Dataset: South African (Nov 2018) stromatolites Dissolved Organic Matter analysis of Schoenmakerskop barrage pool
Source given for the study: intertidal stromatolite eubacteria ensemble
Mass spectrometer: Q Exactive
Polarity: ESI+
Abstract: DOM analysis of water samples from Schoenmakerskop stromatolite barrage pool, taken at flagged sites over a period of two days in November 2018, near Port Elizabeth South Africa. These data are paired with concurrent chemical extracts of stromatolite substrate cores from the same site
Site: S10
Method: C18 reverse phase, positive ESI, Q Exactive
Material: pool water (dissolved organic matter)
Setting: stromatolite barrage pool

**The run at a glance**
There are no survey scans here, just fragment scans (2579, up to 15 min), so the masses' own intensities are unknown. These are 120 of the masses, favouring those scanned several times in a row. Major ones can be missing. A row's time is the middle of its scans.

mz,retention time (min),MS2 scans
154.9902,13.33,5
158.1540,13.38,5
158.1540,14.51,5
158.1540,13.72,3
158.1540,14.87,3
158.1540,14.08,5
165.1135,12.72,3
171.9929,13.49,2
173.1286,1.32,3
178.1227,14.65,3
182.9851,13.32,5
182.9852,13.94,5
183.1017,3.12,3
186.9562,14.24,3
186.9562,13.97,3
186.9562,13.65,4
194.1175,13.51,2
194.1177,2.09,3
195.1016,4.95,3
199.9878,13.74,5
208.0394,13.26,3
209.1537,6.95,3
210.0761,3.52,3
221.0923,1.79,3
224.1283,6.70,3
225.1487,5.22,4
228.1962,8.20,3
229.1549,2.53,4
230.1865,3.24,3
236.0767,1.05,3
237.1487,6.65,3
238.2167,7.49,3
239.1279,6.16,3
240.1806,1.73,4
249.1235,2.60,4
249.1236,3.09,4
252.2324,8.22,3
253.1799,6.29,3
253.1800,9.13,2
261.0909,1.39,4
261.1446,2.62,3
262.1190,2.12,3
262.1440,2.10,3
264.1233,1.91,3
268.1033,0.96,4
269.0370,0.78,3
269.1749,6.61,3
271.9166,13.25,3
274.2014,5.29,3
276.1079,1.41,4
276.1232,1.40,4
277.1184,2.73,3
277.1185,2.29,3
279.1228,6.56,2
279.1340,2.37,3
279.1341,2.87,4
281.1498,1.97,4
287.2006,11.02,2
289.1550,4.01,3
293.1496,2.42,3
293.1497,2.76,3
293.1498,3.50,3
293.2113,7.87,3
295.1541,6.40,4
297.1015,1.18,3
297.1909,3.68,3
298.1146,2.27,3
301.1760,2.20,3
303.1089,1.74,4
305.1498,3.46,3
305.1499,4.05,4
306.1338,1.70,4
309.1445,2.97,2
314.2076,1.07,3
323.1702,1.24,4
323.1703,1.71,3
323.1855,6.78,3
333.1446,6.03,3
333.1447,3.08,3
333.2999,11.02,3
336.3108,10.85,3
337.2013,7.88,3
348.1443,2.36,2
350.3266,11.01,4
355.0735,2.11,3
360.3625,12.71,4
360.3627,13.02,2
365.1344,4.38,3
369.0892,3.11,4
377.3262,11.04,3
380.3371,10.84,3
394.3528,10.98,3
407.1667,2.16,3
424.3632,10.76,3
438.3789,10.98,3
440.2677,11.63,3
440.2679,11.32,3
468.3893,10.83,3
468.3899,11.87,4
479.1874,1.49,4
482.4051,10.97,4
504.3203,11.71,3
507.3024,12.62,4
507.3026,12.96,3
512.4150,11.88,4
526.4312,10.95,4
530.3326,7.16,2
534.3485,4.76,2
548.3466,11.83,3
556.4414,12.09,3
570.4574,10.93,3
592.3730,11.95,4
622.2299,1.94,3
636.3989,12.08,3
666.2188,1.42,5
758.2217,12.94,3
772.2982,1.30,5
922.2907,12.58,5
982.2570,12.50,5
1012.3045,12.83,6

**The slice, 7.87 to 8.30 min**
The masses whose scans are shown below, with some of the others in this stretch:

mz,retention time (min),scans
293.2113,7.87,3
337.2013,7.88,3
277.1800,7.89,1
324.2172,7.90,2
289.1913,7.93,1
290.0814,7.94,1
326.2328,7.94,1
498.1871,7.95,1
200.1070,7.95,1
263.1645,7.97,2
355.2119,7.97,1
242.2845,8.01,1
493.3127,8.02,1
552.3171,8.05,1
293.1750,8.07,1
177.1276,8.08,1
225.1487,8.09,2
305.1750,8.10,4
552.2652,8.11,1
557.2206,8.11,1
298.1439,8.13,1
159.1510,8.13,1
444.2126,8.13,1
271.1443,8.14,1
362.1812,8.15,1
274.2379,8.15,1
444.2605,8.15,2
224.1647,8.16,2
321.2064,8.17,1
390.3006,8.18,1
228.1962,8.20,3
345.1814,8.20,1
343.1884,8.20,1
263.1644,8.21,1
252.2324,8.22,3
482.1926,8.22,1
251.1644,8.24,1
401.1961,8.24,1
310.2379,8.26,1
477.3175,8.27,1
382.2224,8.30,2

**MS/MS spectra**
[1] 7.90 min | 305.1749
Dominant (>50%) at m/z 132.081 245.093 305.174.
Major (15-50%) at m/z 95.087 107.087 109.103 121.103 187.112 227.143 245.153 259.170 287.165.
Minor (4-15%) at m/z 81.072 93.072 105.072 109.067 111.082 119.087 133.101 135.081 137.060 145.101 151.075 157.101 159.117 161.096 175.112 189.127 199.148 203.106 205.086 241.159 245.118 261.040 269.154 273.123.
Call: Composition C18H25O4+; not identified further. A better scan would help confirm this.

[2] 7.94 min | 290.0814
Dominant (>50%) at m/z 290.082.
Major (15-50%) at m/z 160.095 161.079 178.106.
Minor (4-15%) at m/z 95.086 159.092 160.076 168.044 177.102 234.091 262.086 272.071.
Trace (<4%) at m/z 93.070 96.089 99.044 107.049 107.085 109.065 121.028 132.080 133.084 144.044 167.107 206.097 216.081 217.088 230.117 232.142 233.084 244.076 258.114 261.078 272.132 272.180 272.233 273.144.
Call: Tentative composition C18H12NO3+. A better scan would help confirm this.

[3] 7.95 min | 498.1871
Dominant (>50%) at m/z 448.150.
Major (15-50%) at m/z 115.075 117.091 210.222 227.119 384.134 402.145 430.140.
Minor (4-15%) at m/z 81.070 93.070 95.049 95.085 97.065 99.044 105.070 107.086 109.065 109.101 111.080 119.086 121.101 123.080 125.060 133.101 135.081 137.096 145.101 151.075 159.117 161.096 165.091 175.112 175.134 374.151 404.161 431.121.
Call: C25H28N3O8+; most likely C25H27N3O8 as [M+H]+. No structure assigned. A better scan would help confirm this. Estimated probability 0.82.
Peaks: m/z 448.150 C24H22N3O6+; m/z 430.140 C24H20N3O5+; m/z 404.161 C23H22N3O4+; m/z 402.145 C23H20N3O4+; m/z 384.134 C23H18N3O3+; m/z 175.134 C9H19O3+; m/z 175.112 C12H15O+; m/z 165.091 C10H13O2+; m/z 161.096 C11H13O+; m/z 159.117 C12H15+; m/z 151.075 C9H11O2+; m/z 145.101 C11H13+; m/z 137.096 C9H13O+; m/z 135.081 C9H11O+; m/z 133.101 C10H13+; m/z 125.060 C7H9O2+; m/z 123.080 C8H11O+; m/z 119.086 C9H11+; m/z 117.091 C6H13O2+; m/z 115.075 C6H11O2+; m/z 111.080 C7H11O+; m/z 109.101 C8H13+; m/z 109.065 C7H9O+; m/z 107.086 C8H11+; m/z 105.070 C8H9+; m/z 99.044 C5H7O2+; m/z 97.065 C6H9O+; m/z 95.085 C7H11+; m/z 95.049 C6H7O+; m/z 93.070 C7H9+; m/z 81.070 C6H9+

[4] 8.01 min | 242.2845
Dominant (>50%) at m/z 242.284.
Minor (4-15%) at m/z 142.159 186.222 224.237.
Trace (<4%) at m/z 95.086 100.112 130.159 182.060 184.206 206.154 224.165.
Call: Likely Tetrabutylammonium, CCCC[N+](CCCC)(CCCC)CCCC (C16H36N, [M]+). Estimated probability 0.90. Class: Organonitrogen compounds.
Chance of each structure for C16H36N [M]+: Tetrabutylammonium, CCCC[N+](CCCC)(CCCC)CCCC: 0.90; something else: 0.10
Peaks: m/z 242.284 C16H36N+ (precursor); m/z 186.222 C12H28N+; m/z 184.206 C12H26N+; m/z 142.159 C9H20N+; m/z 130.159 C8H20N+; m/z 100.112 C6H14N+

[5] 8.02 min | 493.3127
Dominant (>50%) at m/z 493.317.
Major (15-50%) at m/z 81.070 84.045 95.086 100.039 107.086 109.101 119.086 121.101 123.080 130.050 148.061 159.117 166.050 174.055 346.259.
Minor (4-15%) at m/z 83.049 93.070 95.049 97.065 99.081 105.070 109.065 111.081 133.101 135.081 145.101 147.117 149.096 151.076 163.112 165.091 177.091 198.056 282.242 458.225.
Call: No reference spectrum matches. No confident formula. By mass alone: 165.091 C10H13O2+, 163.112 C11H15O+, 159.117 C12H15+, 151.076 C9H11O2+, 149.096 C10H13O+, 148.061 C5H10NO4+, 147.117 C11H15+, 145.101 C11H13+, 135.081 C9H11O+, 133.101 C10H13+, 130.050 C5H8NO3+, 123.080 C8H11O+, 119.086 C9H11+, 111.081 C7H11O+, 109.101 C8H13+, 109.065 C7H9O+, 107.086 C8H11+, 105.070 C8H9+, 100.039 C4H6NO2+, 99.081 C6H11O+, 97.065 C6H9O+, 95.086 C7H11+, 95.049 C6H7O+, 93.070 C7H9+, 84.045 C4H6NO+, 83.049 C5H7O+, 81.070 C6H9+.

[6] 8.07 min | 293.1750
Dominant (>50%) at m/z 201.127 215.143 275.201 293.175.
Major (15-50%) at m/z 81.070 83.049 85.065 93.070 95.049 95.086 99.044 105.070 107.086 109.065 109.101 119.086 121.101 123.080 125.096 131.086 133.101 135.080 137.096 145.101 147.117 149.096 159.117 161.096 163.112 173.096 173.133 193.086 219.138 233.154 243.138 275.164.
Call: Composition C17H25O4+; not identified further. Estimated probability 0.99.
Peaks: m/z 293.175 C17H25O4+ (precursor); m/z 275.164 C17H23O3+; m/z 243.138 C16H19O2+; m/z 233.154 C15H21O2+; m/z 219.138 C14H19O2+; m/z 215.143 C15H19O+; m/z 201.127 C14H17O+; m/z 193.086 C11H13O3+; m/z 173.133 C13H17+; m/z 173.096 C12H13O+; m/z 163.112 C11H15O+; m/z 161.096 C11H13O+; m/z 159.117 C12H15+; m/z 149.096 C10H13O+; m/z 147.117 C11H15+; m/z 145.101 C11H13+; m/z 137.096 C9H13O+; m/z 135.080 C9H11O+; m/z 133.101 C10H13+; m/z 131.086 C10H11+; m/z 125.096 C8H13O+; m/z 123.080 C8H11O+; m/z 119.086 C9H11+; m/z 109.101 C8H13+; m/z 109.065 C7H9O+; m/z 107.086 C8H11+; m/z 105.070 C8H9+; m/z 99.044 C5H7O2+; m/z 95.086 C7H11+; m/z 95.049 C6H7O+; m/z 93.070 C7H9+; m/z 85.065 C5H9O+; m/z 83.049 C5H7O+; m/z 81.070 C6H9+

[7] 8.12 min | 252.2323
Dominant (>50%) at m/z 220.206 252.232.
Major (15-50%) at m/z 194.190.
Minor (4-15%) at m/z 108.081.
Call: Composition C16H30NO+; not identified further. Estimated probability 0.99.
Peaks: m/z 252.232 C16H30NO+ (precursor); m/z 220.206 C15H26N+; m/z 194.190 C13H24N+; m/z 108.081 C7H10N+

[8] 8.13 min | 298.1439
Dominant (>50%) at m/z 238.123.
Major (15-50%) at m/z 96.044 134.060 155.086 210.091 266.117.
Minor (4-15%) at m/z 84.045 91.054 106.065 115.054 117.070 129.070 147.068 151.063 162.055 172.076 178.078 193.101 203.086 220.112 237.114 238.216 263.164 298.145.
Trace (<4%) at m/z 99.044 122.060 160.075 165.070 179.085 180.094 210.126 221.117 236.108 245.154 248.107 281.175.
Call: C18H20NO3+; most likely C18H19NO3 as [M+H]+. No structure assigned. Estimated probability 0.72.
Peaks: m/z 298.145 C18H20NO3+ (precursor); m/z 266.117 C17H16NO2+; m/z 238.123 C16H16NO+; m/z 220.112 C16H14N+; m/z 210.091 C14H12NO+; m/z 203.086 C16H11+; m/z 193.101 C15H13+; m/z 172.076 C11H10NO+; m/z 162.055 C9H8NO2+; m/z 155.086 C12H11+; m/z 151.063 C8H9NO2+•; m/z 147.068 C9H9NO+•; m/z 134.060 C8H8NO+; m/z 129.070 C10H9+; m/z 117.070 C9H9+; m/z 115.054 C9H7+; m/z 106.065 C7H8N+; m/z 96.044 C5H6NO+; m/z 91.054 C7H7+; m/z 84.045 C4H6NO+

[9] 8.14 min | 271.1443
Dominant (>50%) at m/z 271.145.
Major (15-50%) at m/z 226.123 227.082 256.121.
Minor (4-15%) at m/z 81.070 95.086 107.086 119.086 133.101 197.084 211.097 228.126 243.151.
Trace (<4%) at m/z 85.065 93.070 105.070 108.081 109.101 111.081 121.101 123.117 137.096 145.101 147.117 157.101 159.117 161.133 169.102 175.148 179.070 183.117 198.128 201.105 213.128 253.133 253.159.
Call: C16H19N2O2+; most likely C16H18N2O2 as [M+H]+. No structure assigned. Estimated probability 0.93.
Peaks: m/z 271.145 C16H19N2O2+ (precursor); m/z 256.121 C15H16N2O2+•; m/z 253.133 C16H17N2O+; m/z 228.126 C14H16N2O+•; m/z 227.082 C13H11N2O2+; m/z 226.123 C15H16NO+; m/z 213.128 C15H17O+; m/z 198.128 C14H16N+; m/z 197.084 C13H11NO+•; m/z 183.117 C14H15+; m/z 175.148 C13H19+; m/z 169.102 C13H13+; m/z 161.133 C12H17+; m/z 159.117 C12H15+; m/z 157.101 C12H13+; m/z 147.117 C11H15+; m/z 145.101 C11H13+; m/z 137.096 C9H13O+; m/z 133.101 C10H13+; m/z 123.117 C9H15+; m/z 119.086 C9H11+; m/z 111.081 C7H11O+; m/z 109.101 C8H13+; m/z 108.081 C7H10N+; m/z 107.086 C8H11+; m/z 105.070 C8H9+; m/z 95.086 C7H11+; m/z 93.070 C7H9+; m/z 85.065 C5H9O+; m/z 81.070 C6H9+

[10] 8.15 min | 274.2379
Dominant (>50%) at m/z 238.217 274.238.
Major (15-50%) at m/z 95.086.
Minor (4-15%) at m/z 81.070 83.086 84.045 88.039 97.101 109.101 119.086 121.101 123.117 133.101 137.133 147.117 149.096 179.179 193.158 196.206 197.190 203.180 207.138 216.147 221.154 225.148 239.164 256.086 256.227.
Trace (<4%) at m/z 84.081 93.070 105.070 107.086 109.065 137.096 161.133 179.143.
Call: Composition C15H32NO3+; not identified further. Estimated probability 0.93.
Peaks: m/z 274.238 C15H32NO3+ (precursor); m/z 256.227 C15H30NO2+; m/z 238.217 C15H28NO+; m/z 203.180 C15H23+; m/z 197.190 C13H25O+; m/z 196.206 C13H26N+; m/z 193.158 C13H21O+; m/z 179.179 C13H23+; m/z 179.143 C12H19O+; m/z 161.133 C12H17+; m/z 149.096 C10H13O+; m/z 147.117 C11H15+; m/z 137.133 C10H17+; m/z 137.096 C9H13O+; m/z 133.101 C10H13+; m/z 123.117 C9H15+; m/z 119.086 C9H11+; m/z 109.101 C8H13+; m/z 109.065 C7H9O+; m/z 107.086 C8H11+; m/z 105.070 C8H9+; m/z 97.101 C7H13+; m/z 95.086 C7H11+; m/z 93.070 C7H9+; m/z 88.039 C3H6NO2+; m/z 84.081 C5H10N+; m/z 84.045 C4H6NO+; m/z 83.086 C6H11+; m/z 81.070 C6H9+

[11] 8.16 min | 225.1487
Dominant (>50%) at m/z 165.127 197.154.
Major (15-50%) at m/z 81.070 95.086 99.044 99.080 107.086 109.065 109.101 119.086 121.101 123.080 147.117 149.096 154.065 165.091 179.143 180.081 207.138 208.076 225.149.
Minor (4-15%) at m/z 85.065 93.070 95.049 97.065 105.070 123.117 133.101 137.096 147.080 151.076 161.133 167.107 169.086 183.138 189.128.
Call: Composition C13H21O3+; not identified further. Estimated probability 1.00.
Peaks: m/z 225.149 C13H21O3+ (precursor); m/z 207.138 C13H19O2+; m/z 197.154 C12H21O2+; m/z 189.128 C13H17O+; m/z 183.138 C11H19O2+; m/z 179.143 C12H19O+; m/z 169.086 C9H13O3+; m/z 167.107 C10H15O2+; m/z 165.127 C11H17O+; m/z 165.091 C10H13O2+; m/z 161.133 C12H17+; m/z 151.076 C9H11O2+; m/z 149.096 C10H13O+; m/z 147.117 C11H15+; m/z 147.080 C10H11O+; m/z 137.096 C9H13O+; m/z 133.101 C10H13+; m/z 123.117 C9H15+; m/z 123.080 C8H11O+; m/z 119.086 C9H11+; m/z 109.101 C8H13+; m/z 109.065 C7H9O+; m/z 107.086 C8H11+; m/z 105.070 C8H9+; m/z 99.080 C6H11O+; m/z 99.044 C5H7O2+; m/z 97.065 C6H9O+; m/z 95.086 C7H11+; m/z 95.049 C6H7O+; m/z 93.070 C7H9+; m/z 85.065 C5H9O+; m/z 81.070 C6H9+

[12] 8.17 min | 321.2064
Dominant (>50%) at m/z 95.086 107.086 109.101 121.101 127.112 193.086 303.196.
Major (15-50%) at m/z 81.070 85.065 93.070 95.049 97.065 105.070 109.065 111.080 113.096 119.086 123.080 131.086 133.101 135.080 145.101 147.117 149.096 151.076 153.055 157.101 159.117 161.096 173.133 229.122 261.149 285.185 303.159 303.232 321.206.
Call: C19H29O4+; most likely C19H28O4 as [M+H]+. No structure assigned. Estimated probability 0.77.
Peaks: m/z 321.206 C19H29O4+ (precursor); m/z 303.196 C19H27O3+; m/z 285.185 C19H25O2+; m/z 261.149 C16H21O3+; m/z 193.086 C11H13O3+; m/z 173.133 C13H17+; m/z 161.096 C11H13O+; m/z 159.117 C12H15+; m/z 157.101 C12H13+; m/z 153.055 C8H9O3+; m/z 151.076 C9H11O2+; m/z 149.096 C10H13O+; m/z 147.117 C11H15+; m/z 145.101 C11H13+; m/z 135.080 C9H11O+; m/z 133.101 C10H13+; m/z 131.086 C10H11+; m/z 127.112 C8H15O+; m/z 123.080 C8H11O+; m/z 119.086 C9H11+; m/z 113.096 C7H13O+; m/z 111.080 C7H11O+; m/z 109.101 C8H13+; m/z 109.065 C7H9O+; m/z 107.086 C8H11+; m/z 105.070 C8H9+; m/z 97.065 C6H9O+; m/z 95.086 C7H11+; m/z 95.049 C6H7O+; m/z 93.070 C7H9+; m/z 85.065 C5H9O+; m/z 81.070 C6H9+

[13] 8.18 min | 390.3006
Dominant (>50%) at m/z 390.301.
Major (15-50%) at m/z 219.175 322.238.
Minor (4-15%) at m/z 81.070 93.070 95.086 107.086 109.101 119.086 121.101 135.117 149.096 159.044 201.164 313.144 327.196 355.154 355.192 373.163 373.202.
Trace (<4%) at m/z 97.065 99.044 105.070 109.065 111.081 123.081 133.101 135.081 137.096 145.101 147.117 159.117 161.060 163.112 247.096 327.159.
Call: Tentative composition C24H40NO3+. Estimated probability 0.79.
Peaks: m/z 390.301 C24H40NO3+ (precursor); m/z 322.238 C19H32NO3+; m/z 219.175 C15H23O+; m/z 201.164 C15H21+; m/z 163.112 C11H15O+; m/z 161.060 C10H9O2+; m/z 159.117 C12H15+; m/z 159.044 C10H7O2+; m/z 149.096 C10H13O+; m/z 147.117 C11H15+; m/z 145.101 C11H13+; m/z 137.096 C9H13O+; m/z 135.117 C10H15+; m/z 135.081 C9H11O+; m/z 133.101 C10H13+; m/z 123.081 C8H11O+; m/z 119.086 C9H11+; m/z 111.081 C7H11O+; m/z 109.101 C8H13+; m/z 109.065 C7H9O+; m/z 107.086 C8H11+; m/z 105.070 C8H9+; m/z 99.044 C5H7O2+; m/z 97.065 C6H9O+; m/z 95.086 C7H11+; m/z 93.070 C7H9+; m/z 81.070 C6H9+

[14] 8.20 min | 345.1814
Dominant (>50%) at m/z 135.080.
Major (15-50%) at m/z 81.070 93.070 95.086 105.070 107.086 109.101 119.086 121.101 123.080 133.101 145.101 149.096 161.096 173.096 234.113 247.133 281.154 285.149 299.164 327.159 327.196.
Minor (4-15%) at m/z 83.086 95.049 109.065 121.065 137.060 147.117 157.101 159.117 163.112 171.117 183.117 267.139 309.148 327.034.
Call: Composition C19H25N2O4+; not identified further. Another ion of the same compound would help confirm this. Estimated probability 0.96.
Peaks: m/z 285.149 C18H21O3+; m/z 267.139 C18H19O2+; m/z 247.133 C15H19O3+; m/z 234.113 C13H16NO3+; m/z 183.117 C14H15+; m/z 173.096 C12H13O+; m/z 171.117 C13H15+; m/z 163.112 C11H15O+; m/z 161.096 C11H13O+; m/z 159.117 C12H15+; m/z 157.101 C12H13+; m/z 149.096 C10H13O+; m/z 147.117 C11H15+; m/z 145.101 C11H13+; m/z 137.060 C8H9O2+; m/z 135.080 C9H11O+; m/z 133.101 C10H13+; m/z 123.080 C8H11O+; m/z 121.065 C8H9O+; m/z 119.086 C9H11+; m/z 109.101 C8H13+; m/z 109.065 C7H9O+; m/z 107.086 C8H11+; m/z 105.070 C8H9+; m/z 95.086 C7H11+; m/z 95.049 C6H7O+; m/z 93.070 C7H9+; m/z 83.086 C6H11+; m/z 81.070 C6H9+

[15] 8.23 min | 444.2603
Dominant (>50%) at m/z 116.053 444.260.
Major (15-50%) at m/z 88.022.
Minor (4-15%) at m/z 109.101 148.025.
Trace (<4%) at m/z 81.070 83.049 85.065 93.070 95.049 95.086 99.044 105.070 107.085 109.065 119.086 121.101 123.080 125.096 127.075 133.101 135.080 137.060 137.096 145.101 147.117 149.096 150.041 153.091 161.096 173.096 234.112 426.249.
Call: Best formula C23H41NO3S2 as [M+H]+; not identified further.
Peaks: m/z 444.260 C23H42NO3S2+ (precursor); m/z 148.025 C5H10NS2+; m/z 116.053 C5H10NS+; m/z 109.101 C8H13+; m/z 109.065 C7H9O+; m/z 107.085 C8H11+; m/z 95.086 C7H11+; m/z 88.022 C3H6NS+; m/z 81.070 C6H9+

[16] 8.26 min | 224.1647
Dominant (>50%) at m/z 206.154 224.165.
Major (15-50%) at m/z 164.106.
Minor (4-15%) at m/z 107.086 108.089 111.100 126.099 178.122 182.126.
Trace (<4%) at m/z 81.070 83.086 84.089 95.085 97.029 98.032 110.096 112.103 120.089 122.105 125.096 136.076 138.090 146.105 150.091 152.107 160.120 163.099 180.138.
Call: C13H22NO2+; most likely C13H21NO2 as [M+H]+. No structure assigned. Estimated probability 0.87.
Chance of each structure for C13H21NO2 [M+H]+: CC(C)C=C1CC(C)(O)C2CCCN2C1=O: 0.05; CC12CCC(C(=CNCCO)C1=O)C2(C)C (in silico): 0.05; something else: 0.90
Peaks: m/z 224.165 C13H22NO2+ (precursor); m/z 206.154 C13H20NO+; m/z 164.106 C10H14NO+; m/z 152.107 C9H14NO+; m/z 125.096 C8H13O+; m/z 110.096 C7H12N+; m/z 107.086 C8H11+; m/z 83.086 C6H11+

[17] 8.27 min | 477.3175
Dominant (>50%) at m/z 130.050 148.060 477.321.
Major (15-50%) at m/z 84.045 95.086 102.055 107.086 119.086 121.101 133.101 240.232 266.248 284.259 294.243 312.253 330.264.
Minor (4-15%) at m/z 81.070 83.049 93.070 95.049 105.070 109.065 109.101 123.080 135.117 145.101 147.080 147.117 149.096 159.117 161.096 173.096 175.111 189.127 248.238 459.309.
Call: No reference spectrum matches. No confident formula. By mass alone: 161.096 C11H13O+, 159.117 C12H15+, 149.096 C10H13O+, 148.060 C5H10NO4+, 147.117 C11H15+, 145.101 C11H13+, 135.117 C10H15+, 133.101 C10H13+, 130.050 C5H8NO3+, 123.080 C8H11O+, 119.086 C9H11+, 109.101 C8H13+, 109.065 C7H9O+, 107.086 C8H11+, 105.070 C8H9+, 102.055 C4H8NO2+, 95.086 C7H11+, 95.049 C6H7O+, 93.070 C7H9+, 84.045 C4H6NO+, 83.049 C5H7O+, 81.070 C6H9+.

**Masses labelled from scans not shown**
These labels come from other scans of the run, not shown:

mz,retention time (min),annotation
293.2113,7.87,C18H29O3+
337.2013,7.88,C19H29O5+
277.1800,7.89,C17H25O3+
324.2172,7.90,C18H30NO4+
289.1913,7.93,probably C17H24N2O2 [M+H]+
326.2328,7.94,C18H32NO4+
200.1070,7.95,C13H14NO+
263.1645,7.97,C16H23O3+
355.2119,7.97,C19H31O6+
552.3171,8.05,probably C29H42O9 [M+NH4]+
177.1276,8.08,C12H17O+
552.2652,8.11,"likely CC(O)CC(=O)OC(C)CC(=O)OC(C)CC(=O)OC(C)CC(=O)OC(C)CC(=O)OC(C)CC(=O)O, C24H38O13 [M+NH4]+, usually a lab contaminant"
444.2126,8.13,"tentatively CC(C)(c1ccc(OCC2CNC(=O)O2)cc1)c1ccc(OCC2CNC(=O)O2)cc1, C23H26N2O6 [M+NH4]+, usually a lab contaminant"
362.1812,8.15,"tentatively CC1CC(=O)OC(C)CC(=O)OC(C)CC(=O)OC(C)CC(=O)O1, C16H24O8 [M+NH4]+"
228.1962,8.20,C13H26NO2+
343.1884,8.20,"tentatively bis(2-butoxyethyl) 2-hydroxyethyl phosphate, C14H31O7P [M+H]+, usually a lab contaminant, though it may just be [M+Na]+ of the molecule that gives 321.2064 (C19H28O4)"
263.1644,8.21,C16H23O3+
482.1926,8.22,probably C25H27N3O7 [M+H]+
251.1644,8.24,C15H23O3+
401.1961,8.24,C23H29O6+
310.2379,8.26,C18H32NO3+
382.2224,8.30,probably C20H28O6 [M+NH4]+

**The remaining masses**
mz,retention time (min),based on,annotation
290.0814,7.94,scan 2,tentatively C18H12NO3+
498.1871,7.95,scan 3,probably C25H27N3O8 [M+H]+
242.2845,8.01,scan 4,"likely Tetrabutylammonium, C16H36N [M]+, usually a lab contaminant"
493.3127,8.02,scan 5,unknown
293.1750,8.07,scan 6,C17H25O4+
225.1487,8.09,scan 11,C13H21O3+
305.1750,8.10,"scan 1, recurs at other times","probably C18H25O4+ (perhaps background, or a peak's tail)"
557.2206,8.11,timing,"probably [M+Na]+ of the molecule that gives 552.2652 (C24H38O13), usually a lab contaminant"
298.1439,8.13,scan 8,probably C18H19NO3 [M+H]+
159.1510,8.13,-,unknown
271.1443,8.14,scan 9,probably C16H18N2O2 [M+H]+
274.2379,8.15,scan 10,C15H32NO3+
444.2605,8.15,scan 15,probably C23H41NO3S2 [M+H]+
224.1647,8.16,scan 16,probably C13H21NO2 [M+H]+
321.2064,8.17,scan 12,probably C19H28O4 [M+H]+
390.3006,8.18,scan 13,tentatively C24H40NO3+
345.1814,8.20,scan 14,probably C19H25N2O4+
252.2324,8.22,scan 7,C16H30NO+
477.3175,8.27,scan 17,unknown

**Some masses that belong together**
- At 8.11 min, 2 masses probably come from one molecule, likely CC(O)CC(=O)OC(C)CC(=O)OC(C)CC(=O)OC(C)CC(=O)OC(C)CC(=O)OC(C)CC(=O)O (C24H38O13), usually a lab contaminant: 552.2652 [M+NH4]+ and 557.2206 [M+Na]+.